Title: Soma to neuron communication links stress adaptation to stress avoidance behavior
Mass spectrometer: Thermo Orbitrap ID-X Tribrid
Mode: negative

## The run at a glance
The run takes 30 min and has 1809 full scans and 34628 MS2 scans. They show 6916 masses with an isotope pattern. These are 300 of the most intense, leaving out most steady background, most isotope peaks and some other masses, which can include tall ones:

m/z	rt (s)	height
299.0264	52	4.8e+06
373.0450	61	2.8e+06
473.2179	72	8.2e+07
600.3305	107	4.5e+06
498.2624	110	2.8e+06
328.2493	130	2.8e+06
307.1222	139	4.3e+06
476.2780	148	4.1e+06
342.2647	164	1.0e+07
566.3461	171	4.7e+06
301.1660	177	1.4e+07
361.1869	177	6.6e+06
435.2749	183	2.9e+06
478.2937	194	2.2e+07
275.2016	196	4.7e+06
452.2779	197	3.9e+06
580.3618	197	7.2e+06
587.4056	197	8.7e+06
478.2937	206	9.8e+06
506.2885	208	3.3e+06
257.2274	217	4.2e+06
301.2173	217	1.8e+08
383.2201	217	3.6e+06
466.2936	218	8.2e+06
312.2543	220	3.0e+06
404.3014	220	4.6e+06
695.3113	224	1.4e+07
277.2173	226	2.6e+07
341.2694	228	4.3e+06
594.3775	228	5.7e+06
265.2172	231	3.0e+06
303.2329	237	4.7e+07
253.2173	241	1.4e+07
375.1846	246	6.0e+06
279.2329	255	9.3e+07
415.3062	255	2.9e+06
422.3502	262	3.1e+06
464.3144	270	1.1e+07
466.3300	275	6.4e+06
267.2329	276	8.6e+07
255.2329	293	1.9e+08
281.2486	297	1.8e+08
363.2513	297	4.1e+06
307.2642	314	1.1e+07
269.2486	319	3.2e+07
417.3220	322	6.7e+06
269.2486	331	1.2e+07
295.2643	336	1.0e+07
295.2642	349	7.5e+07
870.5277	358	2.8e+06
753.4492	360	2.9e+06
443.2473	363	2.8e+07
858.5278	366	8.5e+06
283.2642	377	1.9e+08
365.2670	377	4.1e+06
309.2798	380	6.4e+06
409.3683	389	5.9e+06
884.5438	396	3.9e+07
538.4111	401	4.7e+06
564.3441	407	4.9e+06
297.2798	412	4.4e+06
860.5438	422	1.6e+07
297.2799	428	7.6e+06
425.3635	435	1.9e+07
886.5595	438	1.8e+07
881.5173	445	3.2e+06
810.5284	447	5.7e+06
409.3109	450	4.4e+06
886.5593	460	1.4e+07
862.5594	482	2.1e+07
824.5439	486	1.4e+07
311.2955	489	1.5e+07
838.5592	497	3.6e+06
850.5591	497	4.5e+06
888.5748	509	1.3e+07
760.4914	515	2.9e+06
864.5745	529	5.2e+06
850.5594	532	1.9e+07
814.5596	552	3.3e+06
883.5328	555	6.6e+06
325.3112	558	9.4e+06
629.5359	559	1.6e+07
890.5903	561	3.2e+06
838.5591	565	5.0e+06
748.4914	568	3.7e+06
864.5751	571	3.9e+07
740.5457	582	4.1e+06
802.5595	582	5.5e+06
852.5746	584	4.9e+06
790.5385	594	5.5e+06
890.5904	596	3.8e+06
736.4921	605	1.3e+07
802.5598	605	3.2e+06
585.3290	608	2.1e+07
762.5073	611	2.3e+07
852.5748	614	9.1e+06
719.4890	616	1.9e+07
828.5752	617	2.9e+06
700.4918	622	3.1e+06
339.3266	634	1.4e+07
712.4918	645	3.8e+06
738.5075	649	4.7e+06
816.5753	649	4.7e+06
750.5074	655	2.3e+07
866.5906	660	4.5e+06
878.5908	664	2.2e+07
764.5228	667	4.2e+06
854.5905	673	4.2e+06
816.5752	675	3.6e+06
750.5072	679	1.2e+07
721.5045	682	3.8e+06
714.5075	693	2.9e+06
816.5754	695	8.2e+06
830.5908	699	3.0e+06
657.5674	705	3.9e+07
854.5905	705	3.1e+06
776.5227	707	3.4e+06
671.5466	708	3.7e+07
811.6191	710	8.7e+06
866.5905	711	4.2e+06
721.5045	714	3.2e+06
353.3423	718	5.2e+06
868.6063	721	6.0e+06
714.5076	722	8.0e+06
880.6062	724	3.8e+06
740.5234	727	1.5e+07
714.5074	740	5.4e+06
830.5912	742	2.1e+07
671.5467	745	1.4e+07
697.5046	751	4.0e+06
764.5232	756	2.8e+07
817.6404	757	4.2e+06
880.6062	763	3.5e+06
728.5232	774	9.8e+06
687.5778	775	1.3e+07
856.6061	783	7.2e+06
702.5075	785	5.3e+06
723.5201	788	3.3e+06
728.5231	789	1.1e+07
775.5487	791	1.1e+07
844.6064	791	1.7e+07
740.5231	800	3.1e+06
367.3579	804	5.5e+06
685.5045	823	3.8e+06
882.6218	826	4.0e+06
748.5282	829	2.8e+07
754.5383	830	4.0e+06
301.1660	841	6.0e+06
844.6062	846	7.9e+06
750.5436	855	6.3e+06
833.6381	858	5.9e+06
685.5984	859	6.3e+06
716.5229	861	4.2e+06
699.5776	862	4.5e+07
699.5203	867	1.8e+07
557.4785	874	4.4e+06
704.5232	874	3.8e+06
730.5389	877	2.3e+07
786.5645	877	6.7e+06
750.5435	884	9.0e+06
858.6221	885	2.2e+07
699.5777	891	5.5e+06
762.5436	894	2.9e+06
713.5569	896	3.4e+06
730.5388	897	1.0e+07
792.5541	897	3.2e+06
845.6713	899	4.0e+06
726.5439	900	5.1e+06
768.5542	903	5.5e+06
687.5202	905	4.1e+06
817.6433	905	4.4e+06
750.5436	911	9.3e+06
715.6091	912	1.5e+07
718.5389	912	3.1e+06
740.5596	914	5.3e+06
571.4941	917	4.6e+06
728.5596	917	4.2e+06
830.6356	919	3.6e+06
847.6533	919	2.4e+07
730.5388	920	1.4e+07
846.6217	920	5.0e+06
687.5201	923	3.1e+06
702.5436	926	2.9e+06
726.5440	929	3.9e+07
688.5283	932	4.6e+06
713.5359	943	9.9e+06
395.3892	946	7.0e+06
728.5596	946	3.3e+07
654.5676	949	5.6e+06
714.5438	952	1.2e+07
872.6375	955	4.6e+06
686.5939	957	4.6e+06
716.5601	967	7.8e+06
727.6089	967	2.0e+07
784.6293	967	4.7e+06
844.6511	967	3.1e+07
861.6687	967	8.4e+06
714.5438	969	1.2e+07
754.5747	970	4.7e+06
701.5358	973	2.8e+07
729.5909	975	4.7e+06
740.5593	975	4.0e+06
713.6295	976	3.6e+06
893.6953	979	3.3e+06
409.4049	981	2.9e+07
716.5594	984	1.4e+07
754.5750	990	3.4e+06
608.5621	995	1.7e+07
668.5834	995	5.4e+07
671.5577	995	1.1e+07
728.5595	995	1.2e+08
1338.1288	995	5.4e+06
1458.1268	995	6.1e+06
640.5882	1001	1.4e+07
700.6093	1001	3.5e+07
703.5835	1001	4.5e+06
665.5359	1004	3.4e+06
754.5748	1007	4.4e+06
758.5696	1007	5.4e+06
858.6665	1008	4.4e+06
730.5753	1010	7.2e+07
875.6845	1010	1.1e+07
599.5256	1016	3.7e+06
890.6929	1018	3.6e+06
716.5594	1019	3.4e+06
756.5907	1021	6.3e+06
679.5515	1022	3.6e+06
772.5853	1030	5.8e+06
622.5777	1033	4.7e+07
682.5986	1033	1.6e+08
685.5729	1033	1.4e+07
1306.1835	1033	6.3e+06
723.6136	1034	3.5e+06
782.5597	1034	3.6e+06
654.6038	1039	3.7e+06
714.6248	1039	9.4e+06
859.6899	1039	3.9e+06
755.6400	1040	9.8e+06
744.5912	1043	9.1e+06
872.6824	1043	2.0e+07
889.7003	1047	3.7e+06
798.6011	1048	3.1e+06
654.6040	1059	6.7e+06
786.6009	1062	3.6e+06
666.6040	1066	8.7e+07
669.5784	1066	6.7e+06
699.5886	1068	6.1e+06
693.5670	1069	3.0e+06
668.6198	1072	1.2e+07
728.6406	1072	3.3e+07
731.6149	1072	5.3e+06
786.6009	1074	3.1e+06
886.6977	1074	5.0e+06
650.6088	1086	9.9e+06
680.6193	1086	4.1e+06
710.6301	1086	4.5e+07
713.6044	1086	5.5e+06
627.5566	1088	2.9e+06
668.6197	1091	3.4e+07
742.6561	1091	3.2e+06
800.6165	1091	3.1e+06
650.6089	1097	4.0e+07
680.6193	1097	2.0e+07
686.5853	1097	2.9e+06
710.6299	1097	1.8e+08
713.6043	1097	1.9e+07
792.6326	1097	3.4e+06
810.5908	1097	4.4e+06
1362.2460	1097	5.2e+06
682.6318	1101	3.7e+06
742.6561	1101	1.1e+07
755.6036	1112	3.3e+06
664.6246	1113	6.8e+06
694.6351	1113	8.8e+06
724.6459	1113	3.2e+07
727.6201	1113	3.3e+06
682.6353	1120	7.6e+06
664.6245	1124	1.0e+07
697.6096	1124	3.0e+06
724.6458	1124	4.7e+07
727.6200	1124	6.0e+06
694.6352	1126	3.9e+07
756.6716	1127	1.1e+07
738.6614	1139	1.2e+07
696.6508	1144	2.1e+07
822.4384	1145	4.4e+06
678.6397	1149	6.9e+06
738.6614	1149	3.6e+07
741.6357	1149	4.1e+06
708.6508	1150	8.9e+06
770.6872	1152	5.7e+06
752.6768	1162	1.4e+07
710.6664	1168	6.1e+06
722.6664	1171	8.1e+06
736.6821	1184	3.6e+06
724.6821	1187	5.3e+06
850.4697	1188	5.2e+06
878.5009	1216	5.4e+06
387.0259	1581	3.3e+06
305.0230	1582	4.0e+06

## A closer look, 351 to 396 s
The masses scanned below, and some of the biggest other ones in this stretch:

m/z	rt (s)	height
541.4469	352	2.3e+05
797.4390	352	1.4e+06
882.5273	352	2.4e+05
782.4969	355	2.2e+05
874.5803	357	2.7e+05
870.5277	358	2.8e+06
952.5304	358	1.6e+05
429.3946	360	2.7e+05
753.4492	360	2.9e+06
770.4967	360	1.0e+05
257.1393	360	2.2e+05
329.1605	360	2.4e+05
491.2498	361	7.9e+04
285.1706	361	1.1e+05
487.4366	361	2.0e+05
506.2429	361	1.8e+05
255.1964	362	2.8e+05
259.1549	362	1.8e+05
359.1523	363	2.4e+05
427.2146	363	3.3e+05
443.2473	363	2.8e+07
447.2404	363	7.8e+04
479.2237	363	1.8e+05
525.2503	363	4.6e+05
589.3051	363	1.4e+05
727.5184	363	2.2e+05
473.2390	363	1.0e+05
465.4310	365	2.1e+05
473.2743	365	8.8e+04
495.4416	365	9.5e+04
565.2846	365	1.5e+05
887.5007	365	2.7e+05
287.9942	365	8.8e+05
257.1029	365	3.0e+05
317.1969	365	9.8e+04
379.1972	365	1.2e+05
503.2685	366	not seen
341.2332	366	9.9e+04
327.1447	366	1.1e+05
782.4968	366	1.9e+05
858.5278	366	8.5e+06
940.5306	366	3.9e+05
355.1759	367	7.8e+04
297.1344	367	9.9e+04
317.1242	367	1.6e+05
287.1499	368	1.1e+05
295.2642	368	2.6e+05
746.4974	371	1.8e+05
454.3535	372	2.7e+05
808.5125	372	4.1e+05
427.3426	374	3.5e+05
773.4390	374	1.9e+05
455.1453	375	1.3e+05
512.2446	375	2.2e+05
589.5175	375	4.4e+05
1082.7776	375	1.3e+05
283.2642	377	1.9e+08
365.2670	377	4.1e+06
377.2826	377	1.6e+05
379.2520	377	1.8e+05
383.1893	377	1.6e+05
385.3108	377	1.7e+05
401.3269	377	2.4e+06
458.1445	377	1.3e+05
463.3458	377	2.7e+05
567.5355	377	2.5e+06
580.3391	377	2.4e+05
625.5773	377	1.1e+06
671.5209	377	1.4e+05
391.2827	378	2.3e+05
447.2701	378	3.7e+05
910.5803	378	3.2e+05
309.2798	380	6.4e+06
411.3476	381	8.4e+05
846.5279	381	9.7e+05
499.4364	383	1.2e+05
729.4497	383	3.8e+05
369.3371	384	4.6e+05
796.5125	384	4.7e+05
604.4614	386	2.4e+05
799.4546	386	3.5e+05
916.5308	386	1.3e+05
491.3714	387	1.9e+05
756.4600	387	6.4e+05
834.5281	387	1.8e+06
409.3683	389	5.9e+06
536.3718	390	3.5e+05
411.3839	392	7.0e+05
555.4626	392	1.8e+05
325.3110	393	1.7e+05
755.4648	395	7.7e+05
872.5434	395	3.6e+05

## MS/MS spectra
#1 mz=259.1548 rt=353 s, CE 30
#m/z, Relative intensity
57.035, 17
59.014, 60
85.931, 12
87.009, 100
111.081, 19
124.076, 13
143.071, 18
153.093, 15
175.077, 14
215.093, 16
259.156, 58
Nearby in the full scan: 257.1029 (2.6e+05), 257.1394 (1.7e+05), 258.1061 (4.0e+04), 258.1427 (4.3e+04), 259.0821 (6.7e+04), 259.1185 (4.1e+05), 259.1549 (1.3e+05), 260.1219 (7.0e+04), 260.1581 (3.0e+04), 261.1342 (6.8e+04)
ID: Composition C13H23O5-; not identified further. Estimated probability 0.99.

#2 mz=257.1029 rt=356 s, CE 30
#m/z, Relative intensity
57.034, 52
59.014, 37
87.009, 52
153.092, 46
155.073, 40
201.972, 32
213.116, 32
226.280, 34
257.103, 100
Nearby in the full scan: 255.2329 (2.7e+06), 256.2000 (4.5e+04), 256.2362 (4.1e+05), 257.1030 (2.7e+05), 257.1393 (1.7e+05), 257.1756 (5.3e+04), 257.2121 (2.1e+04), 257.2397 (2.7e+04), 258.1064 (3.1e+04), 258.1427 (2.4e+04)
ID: Composition C12H17O6-; not identified further. Estimated probability 0.99.

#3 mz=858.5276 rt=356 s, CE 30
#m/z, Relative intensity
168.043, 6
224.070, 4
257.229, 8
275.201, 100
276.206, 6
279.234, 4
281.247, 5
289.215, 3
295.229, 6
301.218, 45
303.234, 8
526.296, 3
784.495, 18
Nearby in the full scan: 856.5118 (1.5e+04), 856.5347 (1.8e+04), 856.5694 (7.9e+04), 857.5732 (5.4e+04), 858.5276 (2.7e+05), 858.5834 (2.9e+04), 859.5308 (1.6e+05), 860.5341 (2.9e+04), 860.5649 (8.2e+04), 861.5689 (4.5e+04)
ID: Fragments are those of a phosphatidylcholine. Mass fits PC 18:4_20:5, C46H74NO8P, as [M+CH3COO]-.

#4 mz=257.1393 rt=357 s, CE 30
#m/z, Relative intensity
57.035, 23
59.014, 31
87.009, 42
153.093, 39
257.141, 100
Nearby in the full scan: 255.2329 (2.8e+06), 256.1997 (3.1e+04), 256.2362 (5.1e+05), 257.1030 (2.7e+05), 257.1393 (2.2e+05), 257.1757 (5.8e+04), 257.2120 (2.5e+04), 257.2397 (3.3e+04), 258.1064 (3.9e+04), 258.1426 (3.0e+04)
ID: Composition C13H21O5-; not identified further. Estimated probability 0.99.

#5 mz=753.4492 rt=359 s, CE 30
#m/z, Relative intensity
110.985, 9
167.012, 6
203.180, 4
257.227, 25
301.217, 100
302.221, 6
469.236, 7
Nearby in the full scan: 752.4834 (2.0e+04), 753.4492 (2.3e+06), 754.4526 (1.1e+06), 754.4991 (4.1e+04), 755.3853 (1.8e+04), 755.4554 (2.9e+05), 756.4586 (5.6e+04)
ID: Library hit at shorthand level: *OCC(COP(=O)(O)OC)O* with * = 2 chains, 40:10 in total | C44H67O8P | [M-H]-.

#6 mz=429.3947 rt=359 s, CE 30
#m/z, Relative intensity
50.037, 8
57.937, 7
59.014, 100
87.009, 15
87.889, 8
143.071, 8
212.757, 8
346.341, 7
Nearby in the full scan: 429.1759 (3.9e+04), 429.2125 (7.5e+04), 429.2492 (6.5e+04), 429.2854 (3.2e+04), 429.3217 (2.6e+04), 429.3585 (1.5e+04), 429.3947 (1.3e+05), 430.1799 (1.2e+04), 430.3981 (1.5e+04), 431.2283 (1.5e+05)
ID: Tentative composition C26H53O4-. Estimated probability 0.60. The spectrum may be mixed.

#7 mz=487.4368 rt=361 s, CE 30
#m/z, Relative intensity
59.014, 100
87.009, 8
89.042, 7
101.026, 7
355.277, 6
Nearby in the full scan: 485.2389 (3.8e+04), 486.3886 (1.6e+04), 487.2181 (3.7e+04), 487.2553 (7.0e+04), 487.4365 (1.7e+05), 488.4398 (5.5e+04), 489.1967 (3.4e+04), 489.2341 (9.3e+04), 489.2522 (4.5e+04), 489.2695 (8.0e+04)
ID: Candidate ion formulas, none certain: C29H59O5- 0.78. If right, neutral C29H60O5, [M-H]-. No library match.

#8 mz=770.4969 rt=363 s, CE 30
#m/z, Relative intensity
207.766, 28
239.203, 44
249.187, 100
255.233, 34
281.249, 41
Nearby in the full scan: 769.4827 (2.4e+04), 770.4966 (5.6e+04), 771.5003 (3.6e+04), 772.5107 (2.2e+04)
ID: Composition C41H73NO10P-; not identified further. Estimated probability 0.91. Class: Glycerophospholipids.

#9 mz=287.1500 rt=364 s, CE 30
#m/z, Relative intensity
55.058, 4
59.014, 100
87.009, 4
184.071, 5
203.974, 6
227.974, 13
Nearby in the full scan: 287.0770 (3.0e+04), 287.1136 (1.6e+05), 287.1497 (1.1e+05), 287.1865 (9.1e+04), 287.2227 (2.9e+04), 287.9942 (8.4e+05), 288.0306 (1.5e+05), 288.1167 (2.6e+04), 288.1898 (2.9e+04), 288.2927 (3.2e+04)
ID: Tentative composition C14H23O6-. Estimated probability 0.57. The spectrum may be mixed.

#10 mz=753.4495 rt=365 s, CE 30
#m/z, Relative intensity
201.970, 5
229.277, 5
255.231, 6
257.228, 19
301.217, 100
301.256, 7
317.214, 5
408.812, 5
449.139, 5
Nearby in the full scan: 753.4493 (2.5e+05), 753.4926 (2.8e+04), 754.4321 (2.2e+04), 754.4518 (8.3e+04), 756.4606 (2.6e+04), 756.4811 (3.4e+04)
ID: [M-H]- of C44H67O8P; a weak lead is CCC=CCC=CCC=CCC=CCC=CCCCC(=O)OCC(COP(=O)(O)OC)OC(=O)CCCC=CCC=CCC=CCC=CCC=CCC or something close to it. Estimated probability 0.57.

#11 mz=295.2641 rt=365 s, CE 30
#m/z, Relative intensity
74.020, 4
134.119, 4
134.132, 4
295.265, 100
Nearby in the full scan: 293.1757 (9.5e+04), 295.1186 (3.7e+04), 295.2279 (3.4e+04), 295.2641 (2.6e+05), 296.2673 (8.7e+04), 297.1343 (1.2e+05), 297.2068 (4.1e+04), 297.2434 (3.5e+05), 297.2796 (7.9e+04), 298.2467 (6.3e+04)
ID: Tentative composition C19H35O2-. A better scan would help confirm this.

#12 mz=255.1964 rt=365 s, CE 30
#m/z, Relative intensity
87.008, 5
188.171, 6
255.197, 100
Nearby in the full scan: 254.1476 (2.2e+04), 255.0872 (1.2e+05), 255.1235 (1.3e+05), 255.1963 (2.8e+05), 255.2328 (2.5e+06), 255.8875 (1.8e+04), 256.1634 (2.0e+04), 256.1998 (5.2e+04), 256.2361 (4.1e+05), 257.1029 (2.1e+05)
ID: Tentative composition C15H27O3-. A better scan would help confirm this. The spectrum may be mixed.

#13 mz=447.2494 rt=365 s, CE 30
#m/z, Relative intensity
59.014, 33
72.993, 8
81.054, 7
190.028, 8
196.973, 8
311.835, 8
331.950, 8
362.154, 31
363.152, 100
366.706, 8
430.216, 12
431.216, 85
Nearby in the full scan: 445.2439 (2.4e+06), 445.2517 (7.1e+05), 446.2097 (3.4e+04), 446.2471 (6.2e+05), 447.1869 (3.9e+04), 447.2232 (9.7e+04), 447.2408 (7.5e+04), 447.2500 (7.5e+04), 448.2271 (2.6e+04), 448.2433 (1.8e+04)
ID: Formula: undetermined. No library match. The spectrum may be mixed.

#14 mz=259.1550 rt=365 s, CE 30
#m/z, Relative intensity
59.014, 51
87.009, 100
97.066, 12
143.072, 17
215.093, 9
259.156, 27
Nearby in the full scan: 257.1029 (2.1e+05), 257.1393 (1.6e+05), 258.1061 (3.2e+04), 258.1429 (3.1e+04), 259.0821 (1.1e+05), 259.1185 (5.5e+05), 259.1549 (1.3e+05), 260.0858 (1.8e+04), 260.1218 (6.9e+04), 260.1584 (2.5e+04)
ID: Ion C13H23O5-, likely [M-H]- of C13H24O5; structure open. Estimated probability 0.79. The spectrum may be mixed.

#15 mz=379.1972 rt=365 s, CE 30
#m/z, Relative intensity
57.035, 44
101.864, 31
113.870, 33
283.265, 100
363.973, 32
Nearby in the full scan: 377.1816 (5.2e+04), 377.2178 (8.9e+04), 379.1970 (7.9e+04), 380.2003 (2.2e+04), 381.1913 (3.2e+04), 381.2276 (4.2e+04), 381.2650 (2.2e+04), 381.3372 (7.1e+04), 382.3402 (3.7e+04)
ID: Tentative composition C17H31O9-. This ion alone may not settle the call. Some main peaks are unassigned, so the spectrum may be mixed.

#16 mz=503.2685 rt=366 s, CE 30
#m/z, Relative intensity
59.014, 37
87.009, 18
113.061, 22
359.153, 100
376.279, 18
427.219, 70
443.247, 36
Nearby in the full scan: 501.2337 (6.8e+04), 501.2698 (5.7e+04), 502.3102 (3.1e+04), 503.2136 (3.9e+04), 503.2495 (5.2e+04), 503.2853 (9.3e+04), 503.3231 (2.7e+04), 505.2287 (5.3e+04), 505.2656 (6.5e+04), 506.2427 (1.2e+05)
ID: Mass differences fit C2H4O2 to 443.247. Formula: undetermined. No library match.

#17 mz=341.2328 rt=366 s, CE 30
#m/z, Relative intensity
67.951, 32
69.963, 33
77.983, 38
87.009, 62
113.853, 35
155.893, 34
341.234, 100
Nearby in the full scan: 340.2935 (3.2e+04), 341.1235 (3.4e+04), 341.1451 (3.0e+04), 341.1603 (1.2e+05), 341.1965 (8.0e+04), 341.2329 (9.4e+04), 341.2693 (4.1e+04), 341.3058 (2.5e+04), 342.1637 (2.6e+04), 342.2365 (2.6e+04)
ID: Tentative composition C19H33O5-. Some main peaks are unassigned, so the spectrum may be mixed. The spectrum may be mixed.

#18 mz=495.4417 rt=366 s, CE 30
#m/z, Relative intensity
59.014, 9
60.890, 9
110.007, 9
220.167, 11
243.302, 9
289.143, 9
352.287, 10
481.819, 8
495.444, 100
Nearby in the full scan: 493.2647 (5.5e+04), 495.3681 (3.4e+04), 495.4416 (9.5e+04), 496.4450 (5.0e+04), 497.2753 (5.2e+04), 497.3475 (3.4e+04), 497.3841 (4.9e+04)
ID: Tentative composition C31H59O4-. A better scan would help confirm this.

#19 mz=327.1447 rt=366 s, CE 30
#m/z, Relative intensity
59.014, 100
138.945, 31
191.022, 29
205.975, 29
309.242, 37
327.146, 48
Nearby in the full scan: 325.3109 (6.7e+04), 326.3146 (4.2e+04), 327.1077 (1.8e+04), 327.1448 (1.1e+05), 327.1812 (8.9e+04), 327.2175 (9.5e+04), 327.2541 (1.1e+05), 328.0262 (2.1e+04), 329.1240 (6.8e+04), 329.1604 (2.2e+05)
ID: Tentative composition C16H23O7-. A better scan would help confirm this. The spectrum may be mixed.

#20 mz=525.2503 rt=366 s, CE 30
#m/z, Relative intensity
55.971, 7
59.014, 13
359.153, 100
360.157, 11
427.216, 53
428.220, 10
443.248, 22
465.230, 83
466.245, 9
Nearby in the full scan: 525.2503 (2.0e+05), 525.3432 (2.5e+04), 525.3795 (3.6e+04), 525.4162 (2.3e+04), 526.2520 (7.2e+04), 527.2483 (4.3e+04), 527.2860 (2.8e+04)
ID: Mass differences fit C2H4O2 to 465.230. Formula: undetermined. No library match.

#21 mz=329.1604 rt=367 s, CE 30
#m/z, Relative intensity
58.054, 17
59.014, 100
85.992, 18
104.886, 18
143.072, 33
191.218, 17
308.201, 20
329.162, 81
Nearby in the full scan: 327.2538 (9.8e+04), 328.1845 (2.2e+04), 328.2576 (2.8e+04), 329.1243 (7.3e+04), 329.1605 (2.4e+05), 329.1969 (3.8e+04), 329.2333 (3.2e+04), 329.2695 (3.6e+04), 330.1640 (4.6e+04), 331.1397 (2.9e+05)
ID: Composition C16H25O7-; not identified further. A better scan would help confirm this. Estimated probability 0.96.

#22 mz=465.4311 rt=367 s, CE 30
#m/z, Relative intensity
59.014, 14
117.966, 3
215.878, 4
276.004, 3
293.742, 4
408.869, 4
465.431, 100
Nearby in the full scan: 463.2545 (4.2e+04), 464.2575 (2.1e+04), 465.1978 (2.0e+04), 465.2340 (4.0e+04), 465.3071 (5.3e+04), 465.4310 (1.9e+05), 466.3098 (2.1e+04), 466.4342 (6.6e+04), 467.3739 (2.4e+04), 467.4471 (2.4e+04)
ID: Tentative composition C30H57O3-. A better scan would help confirm this.

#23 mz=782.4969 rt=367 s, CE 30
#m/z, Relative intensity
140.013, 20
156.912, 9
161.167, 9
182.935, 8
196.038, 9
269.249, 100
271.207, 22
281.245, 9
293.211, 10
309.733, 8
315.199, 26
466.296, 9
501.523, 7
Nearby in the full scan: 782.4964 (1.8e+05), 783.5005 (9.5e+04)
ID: Ion C42H73NO10P-, likely [M-H]- of C42H74NO10P; structure open. Estimated probability 0.72. Class: Glycerophospholipids.
Chance of each structure for C42H74NO10P [M-H]-:
- CCCCCCCCCCCCCCCCC(=O)OCC(COP(=O)(O)OCCN)OC(=O)CCCC=CCC1C=CC(=O)C1C=CC(O)CCCCC (in silico) (0.10)
- CCCCCCCCCCCCCCCCC(=O)OC(COC(=O)CCCC=CCC1C=CC(=O)C1C=CC(O)CCCCC)COP(=O)(O)OCCN (in silico) (0.09)
- not listed (0.81)

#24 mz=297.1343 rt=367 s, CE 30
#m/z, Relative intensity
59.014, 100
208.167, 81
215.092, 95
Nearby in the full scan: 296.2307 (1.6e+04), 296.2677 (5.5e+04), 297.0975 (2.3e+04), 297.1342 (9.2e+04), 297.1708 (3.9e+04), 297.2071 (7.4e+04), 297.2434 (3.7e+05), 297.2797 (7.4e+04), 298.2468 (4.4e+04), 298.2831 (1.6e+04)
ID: Tentative composition C15H21O6-. Estimated probability 0.72. The spectrum may be mixed.

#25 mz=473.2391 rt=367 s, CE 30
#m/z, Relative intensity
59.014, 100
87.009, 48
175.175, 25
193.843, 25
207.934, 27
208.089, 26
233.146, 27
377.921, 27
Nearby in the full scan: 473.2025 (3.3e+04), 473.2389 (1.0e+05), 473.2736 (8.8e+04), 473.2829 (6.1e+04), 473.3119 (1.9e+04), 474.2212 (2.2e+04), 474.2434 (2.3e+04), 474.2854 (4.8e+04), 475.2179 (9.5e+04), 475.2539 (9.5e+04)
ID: Tentative composition C23H37O10-. A better scan would help confirm this. Estimated probability 0.71. The spectrum may be mixed.

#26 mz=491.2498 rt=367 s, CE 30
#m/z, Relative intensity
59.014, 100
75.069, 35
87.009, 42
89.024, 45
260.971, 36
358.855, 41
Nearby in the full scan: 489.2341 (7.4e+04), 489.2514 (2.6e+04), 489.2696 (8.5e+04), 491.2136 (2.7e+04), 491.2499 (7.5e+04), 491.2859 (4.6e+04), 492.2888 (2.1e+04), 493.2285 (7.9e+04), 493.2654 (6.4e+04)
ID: Composition C23H39O11-; not identified further. This ion alone may not settle the call. Estimated probability 0.93.

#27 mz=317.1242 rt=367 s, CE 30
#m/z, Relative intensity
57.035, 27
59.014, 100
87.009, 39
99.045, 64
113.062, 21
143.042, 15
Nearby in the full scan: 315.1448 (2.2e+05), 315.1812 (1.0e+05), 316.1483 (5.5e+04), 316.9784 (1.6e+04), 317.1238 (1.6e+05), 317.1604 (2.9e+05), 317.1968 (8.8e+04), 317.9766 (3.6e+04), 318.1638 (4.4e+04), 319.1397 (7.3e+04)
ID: Tentative composition C14H21O8-. Estimated probability 0.57. The spectrum may be mixed.

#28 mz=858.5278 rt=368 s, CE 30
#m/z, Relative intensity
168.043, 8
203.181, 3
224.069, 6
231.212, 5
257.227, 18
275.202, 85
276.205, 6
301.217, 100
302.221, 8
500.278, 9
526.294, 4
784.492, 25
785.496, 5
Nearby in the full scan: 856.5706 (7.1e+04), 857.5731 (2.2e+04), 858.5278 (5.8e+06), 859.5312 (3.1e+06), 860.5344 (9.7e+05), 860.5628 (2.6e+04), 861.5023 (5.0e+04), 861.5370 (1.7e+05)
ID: The fragments point to phosphatidylcholine: PC 18:4_20:5, C46H74NO8P, [M+CH3COO]-. Double-bond positions are not determined.

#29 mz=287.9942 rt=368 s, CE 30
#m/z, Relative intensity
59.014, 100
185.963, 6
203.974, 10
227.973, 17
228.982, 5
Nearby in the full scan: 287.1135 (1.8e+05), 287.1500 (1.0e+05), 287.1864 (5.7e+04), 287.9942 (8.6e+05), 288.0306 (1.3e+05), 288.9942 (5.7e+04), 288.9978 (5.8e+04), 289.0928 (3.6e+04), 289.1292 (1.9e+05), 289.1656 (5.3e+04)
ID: Mass differences fit C2H4O2 to 227.973. Candidate ion formulas, none certain: C8H8N3O5P2- 0.64; C6H11NO8PS- 0.16. If right, neutral C8H9N3O5P2, [M-H]-. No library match.

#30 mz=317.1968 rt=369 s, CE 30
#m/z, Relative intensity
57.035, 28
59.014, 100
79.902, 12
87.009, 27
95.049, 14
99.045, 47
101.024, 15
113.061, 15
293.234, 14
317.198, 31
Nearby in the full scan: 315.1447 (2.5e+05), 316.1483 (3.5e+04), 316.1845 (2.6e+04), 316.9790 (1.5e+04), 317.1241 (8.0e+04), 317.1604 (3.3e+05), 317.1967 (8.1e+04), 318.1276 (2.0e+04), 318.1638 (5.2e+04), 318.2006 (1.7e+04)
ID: Composition C16H29O6-; not identified further. Estimated probability 0.98.

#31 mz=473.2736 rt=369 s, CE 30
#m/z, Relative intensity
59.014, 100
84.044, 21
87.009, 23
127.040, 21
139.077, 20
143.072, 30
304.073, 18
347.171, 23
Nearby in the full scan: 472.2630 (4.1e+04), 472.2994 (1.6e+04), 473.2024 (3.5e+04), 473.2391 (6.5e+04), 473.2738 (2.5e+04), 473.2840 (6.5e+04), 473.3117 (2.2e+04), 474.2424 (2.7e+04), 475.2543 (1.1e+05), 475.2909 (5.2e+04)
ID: Formula: undetermined. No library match. The spectrum may be mixed.

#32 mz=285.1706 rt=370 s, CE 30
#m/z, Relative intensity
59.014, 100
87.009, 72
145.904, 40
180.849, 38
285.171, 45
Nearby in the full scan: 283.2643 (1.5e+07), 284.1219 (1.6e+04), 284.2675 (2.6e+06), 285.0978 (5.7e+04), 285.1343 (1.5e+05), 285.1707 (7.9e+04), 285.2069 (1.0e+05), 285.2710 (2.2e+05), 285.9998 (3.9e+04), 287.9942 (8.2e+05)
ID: Composition C15H25O5-; not identified further. Estimated probability 0.92.

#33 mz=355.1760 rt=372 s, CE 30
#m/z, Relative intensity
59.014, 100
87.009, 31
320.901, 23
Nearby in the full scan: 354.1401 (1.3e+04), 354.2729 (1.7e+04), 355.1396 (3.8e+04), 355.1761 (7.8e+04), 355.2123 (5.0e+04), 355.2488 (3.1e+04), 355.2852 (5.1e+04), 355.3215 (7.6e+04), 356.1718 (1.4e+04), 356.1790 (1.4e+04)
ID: Composition C18H27O7-; not identified further. Estimated probability 0.90.

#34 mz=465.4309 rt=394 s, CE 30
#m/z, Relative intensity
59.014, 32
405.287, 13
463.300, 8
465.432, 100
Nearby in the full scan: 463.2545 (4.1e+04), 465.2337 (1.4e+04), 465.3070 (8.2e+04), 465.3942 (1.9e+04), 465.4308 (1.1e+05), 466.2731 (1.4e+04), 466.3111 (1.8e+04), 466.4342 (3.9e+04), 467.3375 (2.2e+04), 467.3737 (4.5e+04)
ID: Tentative composition C30H57O3-. Estimated probability 0.75. The spectrum may be mixed.

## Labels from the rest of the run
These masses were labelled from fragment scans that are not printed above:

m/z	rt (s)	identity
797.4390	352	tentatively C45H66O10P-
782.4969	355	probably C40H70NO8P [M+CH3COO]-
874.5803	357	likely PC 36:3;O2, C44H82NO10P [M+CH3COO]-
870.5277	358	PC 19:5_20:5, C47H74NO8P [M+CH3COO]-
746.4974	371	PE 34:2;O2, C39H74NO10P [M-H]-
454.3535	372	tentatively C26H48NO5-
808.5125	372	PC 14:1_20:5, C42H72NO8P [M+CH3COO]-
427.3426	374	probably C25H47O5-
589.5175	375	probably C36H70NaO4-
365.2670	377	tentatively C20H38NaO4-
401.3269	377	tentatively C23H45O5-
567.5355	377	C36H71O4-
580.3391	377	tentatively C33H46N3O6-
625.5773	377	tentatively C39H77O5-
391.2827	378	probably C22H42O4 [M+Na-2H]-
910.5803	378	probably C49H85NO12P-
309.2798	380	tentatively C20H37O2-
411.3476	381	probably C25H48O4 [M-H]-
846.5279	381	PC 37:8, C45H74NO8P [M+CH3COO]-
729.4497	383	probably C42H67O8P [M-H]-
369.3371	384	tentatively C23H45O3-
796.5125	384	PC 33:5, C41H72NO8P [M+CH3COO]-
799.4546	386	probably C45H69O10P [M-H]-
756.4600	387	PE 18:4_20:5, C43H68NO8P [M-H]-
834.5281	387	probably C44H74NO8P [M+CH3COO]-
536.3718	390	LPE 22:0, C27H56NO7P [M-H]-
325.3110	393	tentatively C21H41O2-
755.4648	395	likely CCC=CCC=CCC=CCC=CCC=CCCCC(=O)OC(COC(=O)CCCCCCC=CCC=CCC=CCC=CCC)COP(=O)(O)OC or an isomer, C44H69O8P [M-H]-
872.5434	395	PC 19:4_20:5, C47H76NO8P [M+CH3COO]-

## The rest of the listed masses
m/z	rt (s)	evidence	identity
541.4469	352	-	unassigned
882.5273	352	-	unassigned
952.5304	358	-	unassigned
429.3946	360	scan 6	tentatively C26H53O4- (the spectrum may be mixed)
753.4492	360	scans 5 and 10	tentatively CCC=CCC=CCC=CCC=CCC=CCCCC(=O)OCC(COP(=O)(O)OC)OC(=O)CCCC=CCC=CCC=CCC=CCC=CCC or an isomer, C44H67O8P [M-H]-
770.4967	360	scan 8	C41H73NO10P-
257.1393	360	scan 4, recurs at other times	C13H21O5- (perhaps background, or a peak's tail)
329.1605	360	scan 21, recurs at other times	probably C16H25O7- (perhaps background, or a peak's tail)
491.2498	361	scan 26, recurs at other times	probably C23H39O11- (perhaps background, or a peak's tail)
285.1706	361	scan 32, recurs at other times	C15H25O5- (perhaps background, or a peak's tail)
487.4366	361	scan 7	unassigned
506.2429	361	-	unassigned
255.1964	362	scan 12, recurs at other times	tentatively C15H27O3- (the spectrum may be mixed) (perhaps background, or a peak's tail)
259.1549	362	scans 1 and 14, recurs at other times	probably C13H24O5 [M-H]- (the spectrum may be mixed) (perhaps background, or a peak's tail)
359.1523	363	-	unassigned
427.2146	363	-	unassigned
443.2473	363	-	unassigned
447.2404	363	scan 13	unassigned
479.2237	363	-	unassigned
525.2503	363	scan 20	unassigned
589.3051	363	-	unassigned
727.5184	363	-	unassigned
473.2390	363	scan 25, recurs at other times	tentatively C23H37O10- (the spectrum may be mixed) (perhaps background, or a peak's tail)
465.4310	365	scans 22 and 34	tentatively C30H57O3-
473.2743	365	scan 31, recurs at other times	unassigned (perhaps background, or a peak's tail)
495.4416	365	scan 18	tentatively C31H59O4-
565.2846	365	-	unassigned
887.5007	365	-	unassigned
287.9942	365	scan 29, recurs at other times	unassigned (perhaps background, or a peak's tail)
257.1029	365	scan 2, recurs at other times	C12H17O6- (perhaps background, or a peak's tail)
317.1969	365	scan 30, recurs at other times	C16H29O6- (perhaps background, or a peak's tail)
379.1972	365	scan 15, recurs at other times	tentatively C17H31O9- (the spectrum may be mixed) (perhaps background, or a peak's tail)
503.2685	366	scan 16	unassigned
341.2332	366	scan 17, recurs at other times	tentatively C19H33O5- (the spectrum may be mixed) (perhaps background, or a peak's tail)
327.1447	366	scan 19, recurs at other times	tentatively C16H23O7- (the spectrum may be mixed) (perhaps background, or a peak's tail)
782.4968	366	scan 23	probably C42H74NO10P [M-H]-
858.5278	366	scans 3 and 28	PC 18:4_20:5, C46H74NO8P [M+CH3COO]-
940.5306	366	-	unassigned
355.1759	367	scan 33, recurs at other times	C18H27O7- (perhaps background, or a peak's tail)
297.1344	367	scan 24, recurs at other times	tentatively C15H21O6- (the spectrum may be mixed) (perhaps background, or a peak's tail)
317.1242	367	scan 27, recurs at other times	tentatively C14H21O8- (the spectrum may be mixed) (perhaps background, or a peak's tail)
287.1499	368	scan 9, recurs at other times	tentatively C14H23O6- (the spectrum may be mixed) (perhaps background, or a peak's tail)
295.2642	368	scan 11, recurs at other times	tentatively C19H35O2- (perhaps background, or a peak's tail)
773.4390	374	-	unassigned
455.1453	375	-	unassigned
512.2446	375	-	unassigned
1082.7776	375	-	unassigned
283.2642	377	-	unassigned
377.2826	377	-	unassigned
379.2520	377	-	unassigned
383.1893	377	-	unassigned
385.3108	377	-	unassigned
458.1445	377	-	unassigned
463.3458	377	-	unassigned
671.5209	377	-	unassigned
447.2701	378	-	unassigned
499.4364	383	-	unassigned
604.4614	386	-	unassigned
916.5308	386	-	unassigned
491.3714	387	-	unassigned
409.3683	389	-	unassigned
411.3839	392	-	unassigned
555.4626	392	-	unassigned